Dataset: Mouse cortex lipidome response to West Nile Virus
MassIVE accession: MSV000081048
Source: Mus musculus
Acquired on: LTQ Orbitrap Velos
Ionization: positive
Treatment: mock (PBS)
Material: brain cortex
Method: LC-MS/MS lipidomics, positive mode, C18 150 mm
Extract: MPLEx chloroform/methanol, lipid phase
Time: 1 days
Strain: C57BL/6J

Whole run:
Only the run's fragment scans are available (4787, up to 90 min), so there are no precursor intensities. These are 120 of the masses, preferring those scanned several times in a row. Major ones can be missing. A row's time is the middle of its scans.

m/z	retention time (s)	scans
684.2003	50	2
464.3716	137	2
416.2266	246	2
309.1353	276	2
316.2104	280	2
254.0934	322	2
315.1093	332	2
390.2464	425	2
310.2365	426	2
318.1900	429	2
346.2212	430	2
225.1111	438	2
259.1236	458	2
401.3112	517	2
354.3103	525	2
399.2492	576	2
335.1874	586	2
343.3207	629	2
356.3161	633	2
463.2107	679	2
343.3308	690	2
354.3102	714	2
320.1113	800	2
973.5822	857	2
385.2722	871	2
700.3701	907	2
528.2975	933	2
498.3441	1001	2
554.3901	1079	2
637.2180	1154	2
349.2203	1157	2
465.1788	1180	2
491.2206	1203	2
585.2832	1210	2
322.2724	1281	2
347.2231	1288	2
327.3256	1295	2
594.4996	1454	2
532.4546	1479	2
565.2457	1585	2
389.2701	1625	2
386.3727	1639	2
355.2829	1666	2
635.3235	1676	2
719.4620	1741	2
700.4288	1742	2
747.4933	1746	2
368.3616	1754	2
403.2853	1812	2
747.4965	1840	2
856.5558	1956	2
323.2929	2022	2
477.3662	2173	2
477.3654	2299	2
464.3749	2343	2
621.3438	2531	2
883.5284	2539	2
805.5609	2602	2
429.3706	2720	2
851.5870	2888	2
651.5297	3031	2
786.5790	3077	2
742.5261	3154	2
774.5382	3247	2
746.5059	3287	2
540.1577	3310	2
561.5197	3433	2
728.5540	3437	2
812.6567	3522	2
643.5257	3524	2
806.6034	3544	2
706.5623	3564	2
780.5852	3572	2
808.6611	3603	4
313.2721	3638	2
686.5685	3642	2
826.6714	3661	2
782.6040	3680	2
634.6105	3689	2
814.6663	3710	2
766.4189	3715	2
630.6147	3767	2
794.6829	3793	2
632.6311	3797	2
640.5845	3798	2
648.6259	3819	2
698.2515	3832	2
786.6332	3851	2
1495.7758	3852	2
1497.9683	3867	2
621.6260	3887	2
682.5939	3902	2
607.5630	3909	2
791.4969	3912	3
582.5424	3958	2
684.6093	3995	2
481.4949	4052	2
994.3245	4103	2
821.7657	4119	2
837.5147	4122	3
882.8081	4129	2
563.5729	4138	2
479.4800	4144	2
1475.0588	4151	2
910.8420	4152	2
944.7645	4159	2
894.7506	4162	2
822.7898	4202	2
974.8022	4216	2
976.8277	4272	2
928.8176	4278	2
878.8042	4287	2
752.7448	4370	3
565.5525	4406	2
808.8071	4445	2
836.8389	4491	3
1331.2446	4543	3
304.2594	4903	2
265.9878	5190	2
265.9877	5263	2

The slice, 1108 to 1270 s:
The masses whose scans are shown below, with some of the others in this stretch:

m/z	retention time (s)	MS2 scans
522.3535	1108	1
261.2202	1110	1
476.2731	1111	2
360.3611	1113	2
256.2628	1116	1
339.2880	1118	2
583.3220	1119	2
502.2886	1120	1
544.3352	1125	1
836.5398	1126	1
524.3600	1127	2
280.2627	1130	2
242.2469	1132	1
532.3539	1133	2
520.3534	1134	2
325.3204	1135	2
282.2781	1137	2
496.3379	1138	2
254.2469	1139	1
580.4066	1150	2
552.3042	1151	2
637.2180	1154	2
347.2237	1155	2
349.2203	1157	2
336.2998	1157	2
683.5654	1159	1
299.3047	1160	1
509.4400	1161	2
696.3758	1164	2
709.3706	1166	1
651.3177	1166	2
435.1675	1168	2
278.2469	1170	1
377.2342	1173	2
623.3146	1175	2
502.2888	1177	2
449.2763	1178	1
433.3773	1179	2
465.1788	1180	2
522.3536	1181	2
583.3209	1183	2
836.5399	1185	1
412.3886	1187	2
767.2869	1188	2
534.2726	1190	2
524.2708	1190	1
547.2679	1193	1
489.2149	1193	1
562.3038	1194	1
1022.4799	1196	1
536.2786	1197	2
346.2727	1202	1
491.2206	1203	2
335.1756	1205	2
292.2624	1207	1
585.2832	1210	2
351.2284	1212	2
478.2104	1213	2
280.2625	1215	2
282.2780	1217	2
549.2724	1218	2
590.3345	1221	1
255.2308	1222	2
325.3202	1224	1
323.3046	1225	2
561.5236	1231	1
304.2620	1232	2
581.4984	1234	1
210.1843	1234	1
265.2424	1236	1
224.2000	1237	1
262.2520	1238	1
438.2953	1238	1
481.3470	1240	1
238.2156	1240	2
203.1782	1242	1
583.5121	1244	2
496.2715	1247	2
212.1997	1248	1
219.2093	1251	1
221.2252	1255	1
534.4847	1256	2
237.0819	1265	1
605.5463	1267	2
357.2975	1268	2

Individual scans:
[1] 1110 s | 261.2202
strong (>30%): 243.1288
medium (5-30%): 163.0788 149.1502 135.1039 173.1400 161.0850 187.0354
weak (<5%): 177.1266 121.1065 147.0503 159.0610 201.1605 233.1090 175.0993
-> Composition C18H29O+; not identified further. This scan alone may not settle the call. Much of the strong signal is not assigned to this ion.

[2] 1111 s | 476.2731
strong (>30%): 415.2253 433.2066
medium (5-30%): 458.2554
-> Composition C21H44NNaO7P+; not identified further. This scan alone may not settle the call.

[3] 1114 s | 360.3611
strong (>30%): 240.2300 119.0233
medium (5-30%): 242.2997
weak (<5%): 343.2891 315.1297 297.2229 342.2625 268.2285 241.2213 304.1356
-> Composition C25H46N+; not identified further. This scan alone may not settle the call.

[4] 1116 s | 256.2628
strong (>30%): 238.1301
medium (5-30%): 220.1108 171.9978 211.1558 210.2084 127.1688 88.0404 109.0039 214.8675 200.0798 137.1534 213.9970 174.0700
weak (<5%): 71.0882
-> Best ion formula, uncertain: C16H34NO+. This scan alone may not settle the call. Much of the strong signal is not assigned to this ion.

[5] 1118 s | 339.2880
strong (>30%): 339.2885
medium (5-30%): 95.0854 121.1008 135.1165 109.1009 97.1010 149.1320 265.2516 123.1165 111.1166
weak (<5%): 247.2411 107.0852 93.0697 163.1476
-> Likely formula C21H40O4 ([M+H-H2O]+, ion C21H39O3+).
Peaks: m/z 93.0697 C7H9+ | m/z 95.0854 C7H11+ | m/z 97.1010 C7H13+ | m/z 107.0852 C8H11+ | m/z 109.1009 C8H13+ | m/z 111.1166 C8H15+ | m/z 121.1008 C9H13+ | m/z 123.1165 C9H15+ | m/z 135.1165 C10H15+ | m/z 149.1320 C11H17+ (C10H22O3 lost) | m/z 163.1476 C12H19+ (C9H20O3 lost) | m/z 247.2411 C18H31+ (C3H8O3 lost) | m/z 265.2516 C18H33O+ (C3H6O2 lost) | m/z 339.2885 C21H39O3+ (precursor)

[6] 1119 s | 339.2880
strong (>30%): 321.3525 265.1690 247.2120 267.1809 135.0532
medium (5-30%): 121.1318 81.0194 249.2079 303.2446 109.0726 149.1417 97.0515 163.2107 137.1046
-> Composition C21H39O3+; not identified further. This scan alone may not settle the call. Much of the strong signal is not assigned to this ion.

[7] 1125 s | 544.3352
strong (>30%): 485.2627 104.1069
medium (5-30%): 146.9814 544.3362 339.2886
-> Likely the lipid LPC 20:4 (C28H50NO7P, [M+H]+).
Peaks: m/z 104.1069 C5H14NO+ | m/z 339.2886 C21H39O3+ | m/z 485.2627 C25H42O7P+ (C3H9N lost) | m/z 544.3362 C28H51NO7P+ (precursor)

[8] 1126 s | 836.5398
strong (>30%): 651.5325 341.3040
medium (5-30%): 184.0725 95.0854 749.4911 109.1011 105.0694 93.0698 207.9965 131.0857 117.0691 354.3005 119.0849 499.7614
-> Fragments are those of a phosphatidylserine. Mass fits PS 40:6, C46H78NO10P, as [M+H]+. Only the total of carbons and double bonds is known.
Peaks: m/z 93.0698 C7H9+ | m/z 95.0854 C7H11+ | m/z 105.0694 C8H9+ | m/z 109.1011 C8H13+ | m/z 117.0691 C9H9+ | m/z 119.0849 C9H11+ | m/z 131.0857 C10H11+ | m/z 341.3040 C21H41O3+ | m/z 354.3005 C21H40NO3+

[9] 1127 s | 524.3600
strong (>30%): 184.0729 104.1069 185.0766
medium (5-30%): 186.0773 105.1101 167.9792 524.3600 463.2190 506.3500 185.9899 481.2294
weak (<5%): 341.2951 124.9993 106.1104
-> Composition C26H53NO7P+; not identified further. Likely class: Glycerophospholipids. What was isolated is the M+2 isotope of that ion.

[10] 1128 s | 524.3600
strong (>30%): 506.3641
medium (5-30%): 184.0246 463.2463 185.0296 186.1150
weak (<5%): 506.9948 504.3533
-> Best ion formula, uncertain: C26H53NO7P+. What was isolated is the M+2 isotope of that ion.

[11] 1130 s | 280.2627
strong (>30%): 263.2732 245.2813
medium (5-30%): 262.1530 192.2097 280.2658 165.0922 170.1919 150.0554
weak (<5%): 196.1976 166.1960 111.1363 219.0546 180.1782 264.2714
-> Composition C18H34NO+; not identified further. This scan alone may not settle the call. Much of the strong signal is not assigned to this ion.

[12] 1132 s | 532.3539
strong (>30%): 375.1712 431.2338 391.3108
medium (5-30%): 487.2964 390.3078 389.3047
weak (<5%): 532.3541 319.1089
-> Losses from the precursor: C2H7N to 487.2964. Candidate ion formulas, none certain: C30H50N3O3S+, score 0.23. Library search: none.

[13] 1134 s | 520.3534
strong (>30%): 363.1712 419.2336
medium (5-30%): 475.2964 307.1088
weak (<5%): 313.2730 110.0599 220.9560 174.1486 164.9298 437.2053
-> [M+NH4]+ of C30H47O4P; best candidate, uncertain: bis(2,4-ditert-butylphenyl) ethyl phosphate, CCOP(=O)(Oc1ccc(C(C)(C)C)cc1C(C)(C)C)Oc1ccc(C(C)(C)C)cc1C(C)(C)C.
Peaks: m/z 307.1088 C16H20O4P+ | m/z 363.1712 C20H28O4P+ (C10H23N lost) | m/z 419.2336 C24H36O4P+ (C6H15N lost) | m/z 475.2964 C28H44O4P+ (C2H7N lost)
Ranked candidates for C30H47O4P [M+NH4]+: bis(2,4-ditert-butylphenyl) ethyl phosphate, CCOP(=O)(Oc1ccc(C(C)(C)C)cc1C(C)(C)C)Oc1ccc(C(C)(C)C)cc1C(C)(C)C: 0.62 | other: 0.38

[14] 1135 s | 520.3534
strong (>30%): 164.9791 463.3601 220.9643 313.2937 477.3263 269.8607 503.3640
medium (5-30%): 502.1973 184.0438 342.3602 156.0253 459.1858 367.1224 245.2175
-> Best ion formula, uncertain: C30H51NO4P+. This scan alone may not settle the call.

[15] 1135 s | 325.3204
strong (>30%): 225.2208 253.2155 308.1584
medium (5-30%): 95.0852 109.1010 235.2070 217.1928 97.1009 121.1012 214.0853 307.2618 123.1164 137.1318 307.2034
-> By mass alone: 137.1318 C10H17+, 123.1164 C9H15+, 121.1012 C9H13+, 109.1010 C8H13+, 97.1009 C7H13+, 95.0852 C7H11+. No confident formula. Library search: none.

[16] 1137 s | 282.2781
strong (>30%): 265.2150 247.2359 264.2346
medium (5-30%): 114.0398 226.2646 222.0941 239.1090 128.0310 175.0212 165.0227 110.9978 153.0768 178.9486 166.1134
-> Best ion formula, uncertain: C18H36NO+. This scan alone may not settle the call.

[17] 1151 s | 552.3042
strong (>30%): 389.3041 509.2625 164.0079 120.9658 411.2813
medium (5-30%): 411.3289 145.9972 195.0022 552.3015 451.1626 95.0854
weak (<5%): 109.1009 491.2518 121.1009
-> [M+Na]+ of LPE 22:4, C27H48NO7P.
Peaks: m/z 95.0854 C7H11+ | m/z 145.9972 C2H6NNaO3P+ | m/z 164.0079 C2H8NNaO4P+ | m/z 195.0022 C3H9NaO6P+ | m/z 509.2625 C25H43NaO7P+ (C2H5N lost) | m/z 552.3015 C27H48NNaO7P+ (precursor)

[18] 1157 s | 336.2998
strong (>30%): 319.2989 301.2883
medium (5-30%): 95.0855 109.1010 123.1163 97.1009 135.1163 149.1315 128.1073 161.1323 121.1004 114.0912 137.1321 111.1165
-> By mass alone: 161.1323 C12H17+, 149.1315 C11H17+, 137.1321 C10H17+, 135.1163 C10H15+, 128.1073 C7H14NO+, 123.1163 C9H15+, 121.1004 C9H13+, 114.0912 C6H12NO+, 111.1165 C8H15+, 109.1010 C8H13+, 97.1009 C7H13+, 95.0855 C7H11+. No confident formula. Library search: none.

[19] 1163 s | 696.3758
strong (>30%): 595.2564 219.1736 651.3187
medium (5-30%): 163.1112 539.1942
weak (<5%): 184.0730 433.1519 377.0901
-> Losses from the precursor: C2H7N to 651.3187. Candidate ion formulas, none certain: C32H58NO15+, score 0.71. If C32H58NO15+: peaks explained: 651.3187 C30H51O15+, 595.2564 C26H43O15+, 539.1942 C22H35O15+, 219.1736 C15H23O+, 163.1112 C11H15O+. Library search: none.

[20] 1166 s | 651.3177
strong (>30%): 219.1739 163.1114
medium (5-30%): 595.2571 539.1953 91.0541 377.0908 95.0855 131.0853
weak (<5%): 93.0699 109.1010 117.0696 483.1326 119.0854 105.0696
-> Losses from the precursor: C4H8 to 595.2571. Candidate ion formulas, none certain: C30H51O15+, score 0.68. Top candidate: [M+H]+ of C30H50O15. If C30H51O15+: peaks explained: 595.2571 C26H43O15+, 539.1953 C22H35O15+, 377.0908 C11H21O14+, 219.1739 C15H23O+, 163.1114 C11H15O+, 131.0853 C10H11+, 109.1010 C8H13+, 95.0855 C7H11+, 93.0699 C7H9+, 91.0541 C7H7+. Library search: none.

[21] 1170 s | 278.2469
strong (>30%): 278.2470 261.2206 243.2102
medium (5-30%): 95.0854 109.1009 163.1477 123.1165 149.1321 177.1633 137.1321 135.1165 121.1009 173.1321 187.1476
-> Composition C18H32NO+; not identified further.
Peaks: m/z 95.0854 C7H11+ (C11H21NO lost) | m/z 109.1009 C8H13+ (C10H19NO lost) | m/z 121.1009 C9H13+ (C9H19NO lost) | m/z 123.1165 C9H15+ (C9H17NO lost) | m/z 135.1165 C10H15+ (C8H17NO lost) | m/z 137.1321 C10H17+ (C8H15NO lost) | m/z 149.1321 C11H17+ (C7H15NO lost) | m/z 163.1477 C12H19+ (C6H13NO lost) | m/z 177.1633 C13H21+ (C5H11NO lost) | m/z 243.2102 C18H27+ (H2O + NH3 lost) | m/z 261.2206 C18H29O+ (NH3 lost) | m/z 278.2470 C18H32NO+ (precursor)

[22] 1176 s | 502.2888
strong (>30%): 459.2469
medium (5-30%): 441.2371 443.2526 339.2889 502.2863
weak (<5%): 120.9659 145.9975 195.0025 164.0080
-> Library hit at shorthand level: LPE 18:1 | C23H46NO7P | [M+Na]+. Double-bond position and branching are not determined. (lysophosphatidylethanolamine).
Peaks: m/z 145.9975 C2H6NNaO3P+ | m/z 164.0080 C2H8NNaO4P+ | m/z 195.0025 C3H9NaO6P+ | m/z 339.2889 C21H39O3+ (C2H7NNaO4P lost) | m/z 441.2371 C21H39NaO6P+ (C2H7NO lost) | m/z 459.2469 C21H41NaO7P+ (C2H5N lost) | m/z 502.2863 C23H46NNaO7P+ (precursor)

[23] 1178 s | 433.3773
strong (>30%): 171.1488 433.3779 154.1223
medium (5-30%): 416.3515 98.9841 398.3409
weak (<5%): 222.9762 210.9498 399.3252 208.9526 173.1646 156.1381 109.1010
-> Best ion formula, uncertain: C27H49N2O2+.
Peaks: m/z 154.1223 C9H16NO+ | m/z 171.1488 C9H19N2O+ | m/z 398.3409 C27H44NO+ (H2O + NH3 lost) | m/z 416.3515 C27H46NO2+ (NH3 lost) | m/z 433.3779 C27H49N2O2+ (precursor)

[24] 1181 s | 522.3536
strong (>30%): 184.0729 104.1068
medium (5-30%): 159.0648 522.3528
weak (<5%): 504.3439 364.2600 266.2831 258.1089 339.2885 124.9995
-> Level 3: LPC 18:1 | C26H52NO7P | [M+H]+.
Peaks: m/z 104.1068 C5H14NO+ | m/z 159.0648 C7H11O4+ | m/z 184.0729 C5H15NO4P+ | m/z 504.3439 C26H51NO6P+ (H2O lost) | m/z 522.3528 C26H53NO7P+ (precursor)

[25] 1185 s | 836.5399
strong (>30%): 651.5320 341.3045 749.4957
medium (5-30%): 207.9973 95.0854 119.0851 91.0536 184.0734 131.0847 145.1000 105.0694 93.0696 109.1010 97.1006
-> PS 40:6, C46H78NO10P, [M+H]+; phosphatidylserine by its class-specific fragments.
Peaks: m/z 91.0536 C7H7+ | m/z 93.0696 C7H9+ | m/z 95.0854 C7H11+ | m/z 97.1006 C7H13+ | m/z 105.0694 C8H9+ | m/z 109.1010 C8H13+ | m/z 119.0851 C9H11+ | m/z 131.0847 C10H11+ | m/z 145.1000 C11H13+ | m/z 341.3045 C21H41O3+

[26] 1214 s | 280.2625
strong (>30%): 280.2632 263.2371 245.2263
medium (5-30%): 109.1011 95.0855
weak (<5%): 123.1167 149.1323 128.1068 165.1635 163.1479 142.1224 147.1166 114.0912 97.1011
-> Composition C18H34NO+; not identified further.
Peaks: m/z 95.0855 C7H11+ (C11H23NO lost) | m/z 97.1011 C7H13+ (C11H21NO lost) | m/z 109.1011 C8H13+ (C10H21NO lost) | m/z 114.0912 C6H12NO+ (C12H22 lost) | m/z 123.1167 C9H15+ (C9H19NO lost) | m/z 128.1068 C7H14NO+ (C11H20 lost) | m/z 142.1224 C8H16NO+ (C10H18 lost) | m/z 147.1166 C11H15+ | m/z 149.1323 C11H17+ (C7H17NO lost) | m/z 163.1479 C12H19+ (C6H15NO lost) | m/z 165.1635 C12H21+ (C6H13NO lost) | m/z 245.2263 C18H29+ (H2O + NH3 lost) | m/z 263.2371 C18H31O+ (NH3 lost) | m/z 280.2632 C18H34NO+ (precursor)

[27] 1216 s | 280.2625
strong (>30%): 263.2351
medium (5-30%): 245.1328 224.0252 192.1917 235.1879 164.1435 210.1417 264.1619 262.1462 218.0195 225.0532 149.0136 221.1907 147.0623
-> Composition C18H34NO+; not identified further.
Peaks: m/z 164.1435 C11H18N+ (C7H16O lost) | m/z 221.1907 C15H25O+ (C3H9N lost) | m/z 263.2351 C18H31O+ (NH3 lost)

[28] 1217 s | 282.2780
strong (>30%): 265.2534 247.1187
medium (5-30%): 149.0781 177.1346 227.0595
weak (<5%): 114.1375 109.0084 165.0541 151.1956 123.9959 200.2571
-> Composition C18H36NO+; not identified further.
Peaks: m/z 265.2534 C18H33O+ (NH3 lost)

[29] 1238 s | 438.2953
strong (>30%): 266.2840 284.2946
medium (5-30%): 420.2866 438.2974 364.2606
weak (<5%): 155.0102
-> Lipid LPE O-16:1 (C21H44NO6P, [M+H]+), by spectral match. The chain is known only by its carbons and double bonds.
Peaks: m/z 155.0102 C3H8O5P+ | m/z 266.2840 C18H36N+ (C3H9O6P lost) | m/z 284.2946 C18H38NO+ (C3H7O5P lost) | m/z 364.2606 C18H39NO4P+ (C3H6O2 lost) | m/z 420.2866 C21H43NO5P+ (H2O lost) | m/z 438.2974 C21H45NO6P+ (precursor)

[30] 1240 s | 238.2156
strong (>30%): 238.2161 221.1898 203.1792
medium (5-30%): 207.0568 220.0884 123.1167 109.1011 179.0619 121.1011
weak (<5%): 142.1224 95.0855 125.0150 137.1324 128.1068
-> Composition C15H28NO+; not identified further.
Peaks: m/z 95.0855 C7H11+ (C8H17NO lost) | m/z 109.1011 C8H13+ (C7H15NO lost) | m/z 121.1011 C9H13+ (C6H15NO lost) | m/z 123.1167 C9H15+ (C6H13NO lost) | m/z 128.1068 C7H14NO+ (C8H14 lost) | m/z 137.1324 C10H17+ (C5H11NO lost) | m/z 142.1224 C8H16NO+ (C7H12 lost) | m/z 203.1792 C15H23+ (H2O + NH3 lost) | m/z 221.1898 C15H25O+ (NH3 lost) | m/z 238.2161 C15H28NO+ (precursor)

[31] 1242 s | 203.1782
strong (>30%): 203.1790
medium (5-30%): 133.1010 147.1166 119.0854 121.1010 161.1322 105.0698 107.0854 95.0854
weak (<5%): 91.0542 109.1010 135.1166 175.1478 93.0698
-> Composition C15H23+; not identified further.
Peaks: m/z 91.0542 C7H7+ (C8H16 lost) | m/z 93.0698 C7H9+ (C8H14 lost) | m/z 95.0854 C7H11+ (C8H12 lost) | m/z 105.0698 C8H9+ (C7H14 lost) | m/z 107.0854 C8H11+ (C7H12 lost) | m/z 109.1010 C8H13+ (C7H10 lost) | m/z 119.0854 C9H11+ (C6H12 lost) | m/z 121.1010 C9H13+ (C6H10 lost) | m/z 133.1010 C10H13+ (C5H10 lost) | m/z 135.1166 C10H15+ (C5H8 lost) | m/z 147.1166 C11H15+ (C4H8 lost) | m/z 161.1322 C12H17+ (C3H6 lost) | m/z 175.1478 C13H19+ (C2H4 lost) | m/z 203.1790 C15H23+ (precursor)

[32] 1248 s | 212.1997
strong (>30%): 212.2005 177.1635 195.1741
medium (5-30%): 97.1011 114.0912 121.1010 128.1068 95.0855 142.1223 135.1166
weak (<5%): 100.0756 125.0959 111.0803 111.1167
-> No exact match. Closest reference: delta-Tridecalactone, CCCCCCCCC1CCCC(=O)O1 ([M+H]+ 213.1849), shifted by -0.9840 (+HN -O). Likely C13H25NO, observed as [M+H]+. Suggests O replaced by NH (such as acid to amide). The formula is firmer than the structure.
Peaks: m/z 95.0855 C7H11+ (C6H15NO lost) | m/z 97.1011 C7H13+ (C6H13NO lost) | m/z 100.0756 C5H10NO+ (C8H16 lost) | m/z 111.1167 C8H15+ (C5H11NO lost) | m/z 114.0912 C6H12NO+ (C7H14 lost) | m/z 125.0959 C8H13O+ (C5H13N lost) | m/z 128.1068 C7H14NO+ (C6H12 lost) | m/z 135.1166 C10H15+ | m/z 142.1223 C8H16NO+ (C5H10 lost) | m/z 177.1635 C13H21+ (H2O + NH3 lost) | m/z 195.1741 C13H23O+ (NH3 lost) | m/z 212.2005 C13H26NO+ (precursor)

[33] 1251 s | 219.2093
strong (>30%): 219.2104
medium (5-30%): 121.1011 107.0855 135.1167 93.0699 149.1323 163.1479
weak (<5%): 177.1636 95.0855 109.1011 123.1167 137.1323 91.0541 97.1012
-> Composition C16H27+; not identified further.
Peaks: m/z 91.0541 C7H7+ (C9H20 lost) | m/z 93.0699 C7H9+ (C9H18 lost) | m/z 95.0855 C7H11+ (C9H16 lost) | m/z 107.0855 C8H11+ (C8H16 lost) | m/z 109.1011 C8H13+ (C8H14 lost) | m/z 121.1011 C9H13+ (C7H14 lost) | m/z 123.1167 C9H15+ (C7H12 lost) | m/z 135.1167 C10H15+ (C6H12 lost) | m/z 137.1323 C10H17+ (C6H10 lost) | m/z 149.1323 C11H17+ (C5H10 lost) | m/z 163.1479 C12H19+ (C4H8 lost) | m/z 177.1636 C13H21+ (C3H6 lost) | m/z 219.2104 C16H27+ (precursor)

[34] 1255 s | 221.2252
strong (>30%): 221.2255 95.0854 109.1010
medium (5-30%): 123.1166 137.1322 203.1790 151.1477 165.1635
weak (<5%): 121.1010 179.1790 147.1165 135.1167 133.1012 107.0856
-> Composition C16H29+; not identified further.
Peaks: m/z 95.0854 C7H11+ (C9H18 lost) | m/z 107.0856 C8H11+ (C8H18 lost) | m/z 109.1010 C8H13+ (C8H16 lost) | m/z 121.1010 C9H13+ (C7H16 lost) | m/z 123.1166 C9H15+ (C7H14 lost) | m/z 135.1167 C10H15+ (C6H14 lost) | m/z 137.1322 C10H17+ (C6H12 lost) | m/z 151.1477 C11H19+ (C5H10 lost) | m/z 165.1635 C12H21+ (C4H8 lost) | m/z 179.1790 C13H23+ (C3H6 lost) | m/z 221.2255 C16H29+ (precursor)

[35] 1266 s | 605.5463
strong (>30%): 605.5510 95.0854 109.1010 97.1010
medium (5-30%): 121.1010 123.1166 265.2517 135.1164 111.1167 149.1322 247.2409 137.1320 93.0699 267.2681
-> Likely formula C39H74O5 ([M+H-H2O]+, ion C39H73O4+). Likely class: Glycerolipids.
Peaks: m/z 93.0699 C7H9+ | m/z 95.0854 C7H11+ | m/z 97.1010 C7H13+ | m/z 109.1010 C8H13+ | m/z 111.1167 C8H15+ | m/z 121.1010 C9H13+ | m/z 123.1166 C9H15+ | m/z 135.1164 C10H15+ | m/z 137.1320 C10H17+ | m/z 149.1322 C11H17+ | m/z 247.2409 C18H31+ | m/z 265.2517 C18H33O+ | m/z 267.2681 C18H35O+ | m/z 605.5510 C39H73O4+ (precursor)

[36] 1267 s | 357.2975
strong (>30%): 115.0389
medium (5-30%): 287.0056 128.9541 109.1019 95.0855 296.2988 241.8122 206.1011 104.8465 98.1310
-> Likely formula C21H40O4 ([M+H]+, ion C21H41O4+). Likely class: Fatty Acyls.
Peaks: m/z 95.0855 C7H11+ | m/z 109.1019 C8H13+ | m/z 115.0389 C5H7O3+

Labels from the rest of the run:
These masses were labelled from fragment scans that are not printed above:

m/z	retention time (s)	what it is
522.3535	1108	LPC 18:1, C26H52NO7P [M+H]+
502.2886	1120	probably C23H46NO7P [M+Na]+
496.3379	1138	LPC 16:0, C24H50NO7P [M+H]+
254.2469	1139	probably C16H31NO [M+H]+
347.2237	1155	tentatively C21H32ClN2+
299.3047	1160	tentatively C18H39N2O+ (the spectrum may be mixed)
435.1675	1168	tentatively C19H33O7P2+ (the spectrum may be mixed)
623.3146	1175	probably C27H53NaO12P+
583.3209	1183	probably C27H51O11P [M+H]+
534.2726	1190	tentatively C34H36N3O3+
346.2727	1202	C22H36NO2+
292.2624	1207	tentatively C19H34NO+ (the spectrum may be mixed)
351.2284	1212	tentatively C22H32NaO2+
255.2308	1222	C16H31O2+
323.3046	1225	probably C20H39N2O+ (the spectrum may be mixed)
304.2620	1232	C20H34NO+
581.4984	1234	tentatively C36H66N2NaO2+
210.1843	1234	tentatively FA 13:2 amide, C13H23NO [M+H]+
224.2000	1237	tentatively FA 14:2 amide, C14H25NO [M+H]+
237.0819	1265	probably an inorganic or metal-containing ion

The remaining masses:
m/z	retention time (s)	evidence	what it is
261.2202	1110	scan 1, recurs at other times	probably C18H29O+ (the spectrum may be mixed) (perhaps background, or a peak's tail)
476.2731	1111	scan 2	probably C21H44NNaO7P+
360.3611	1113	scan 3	probably C25H46N+
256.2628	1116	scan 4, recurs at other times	tentatively C16H34NO+ (the spectrum may be mixed) (perhaps background, or a peak's tail)
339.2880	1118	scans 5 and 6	probably C21H40O4 [M+H-H2O]+
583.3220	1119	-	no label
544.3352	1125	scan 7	likely LPC 20:4, C28H50NO7P [M+H]+
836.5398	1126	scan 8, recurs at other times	PS 40:6, C46H78NO10P [M+H]+ (perhaps background, or a peak's tail)
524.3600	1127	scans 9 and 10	perhaps an isotope peak of C26H53NO7P+
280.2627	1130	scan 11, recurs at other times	probably C18H34NO+ (the spectrum may be mixed) (perhaps background, or a peak's tail)
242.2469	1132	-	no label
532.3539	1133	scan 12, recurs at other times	no label (perhaps background, or a peak's tail)
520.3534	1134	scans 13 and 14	tentatively bis(2,4-ditert-butylphenyl) ethyl phosphate, C30H47O4P [M+NH4]+, usually a lab contaminant
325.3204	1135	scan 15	no label
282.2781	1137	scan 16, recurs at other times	tentatively C18H36NO+ (perhaps background, or a peak's tail)
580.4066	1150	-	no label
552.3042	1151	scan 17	LPE 22:4, C27H48NO7P [M+Na]+
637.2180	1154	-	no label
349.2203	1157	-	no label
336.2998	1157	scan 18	no label
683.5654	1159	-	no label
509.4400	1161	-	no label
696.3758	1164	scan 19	no label
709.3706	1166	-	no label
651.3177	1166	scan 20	no label
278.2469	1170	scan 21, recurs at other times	C18H32NO+ (perhaps background, or a peak's tail)
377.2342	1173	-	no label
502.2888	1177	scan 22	putatively LPE 18:1, C23H46NO7P [M+Na]+
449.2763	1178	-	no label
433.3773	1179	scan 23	tentatively C27H49N2O2+
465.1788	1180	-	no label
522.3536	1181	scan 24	LPC 18:1, C26H52NO7P [M+H]+
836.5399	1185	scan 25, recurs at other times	PS 40:6, C46H78NO10P [M+H]+ (perhaps background, or a peak's tail)
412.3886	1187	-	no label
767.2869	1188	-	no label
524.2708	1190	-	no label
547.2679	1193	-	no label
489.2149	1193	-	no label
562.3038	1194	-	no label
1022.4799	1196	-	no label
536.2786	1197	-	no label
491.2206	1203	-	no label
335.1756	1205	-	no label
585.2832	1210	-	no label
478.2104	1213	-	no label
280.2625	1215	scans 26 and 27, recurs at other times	C18H34NO+ (perhaps background, or a peak's tail)
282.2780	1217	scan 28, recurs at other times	C18H36NO+ (perhaps background, or a peak's tail)
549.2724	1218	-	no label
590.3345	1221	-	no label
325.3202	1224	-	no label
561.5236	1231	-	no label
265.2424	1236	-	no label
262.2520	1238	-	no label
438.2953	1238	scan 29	putatively LPE O-16:1, C21H44NO6P [M+H]+
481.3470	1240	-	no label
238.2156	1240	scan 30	C15H28NO+
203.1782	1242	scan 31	C15H23+
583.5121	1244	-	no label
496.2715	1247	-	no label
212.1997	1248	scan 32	probably C13H25NO [M+H]+
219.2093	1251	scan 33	C16H27+
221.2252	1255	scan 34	C16H29+
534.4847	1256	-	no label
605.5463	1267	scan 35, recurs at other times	probably C39H74O5 [M+H-H2O]+ (perhaps background, or a peak's tail)
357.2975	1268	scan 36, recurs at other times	probably C21H40O4 [M+H]+ (perhaps background, or a peak's tail)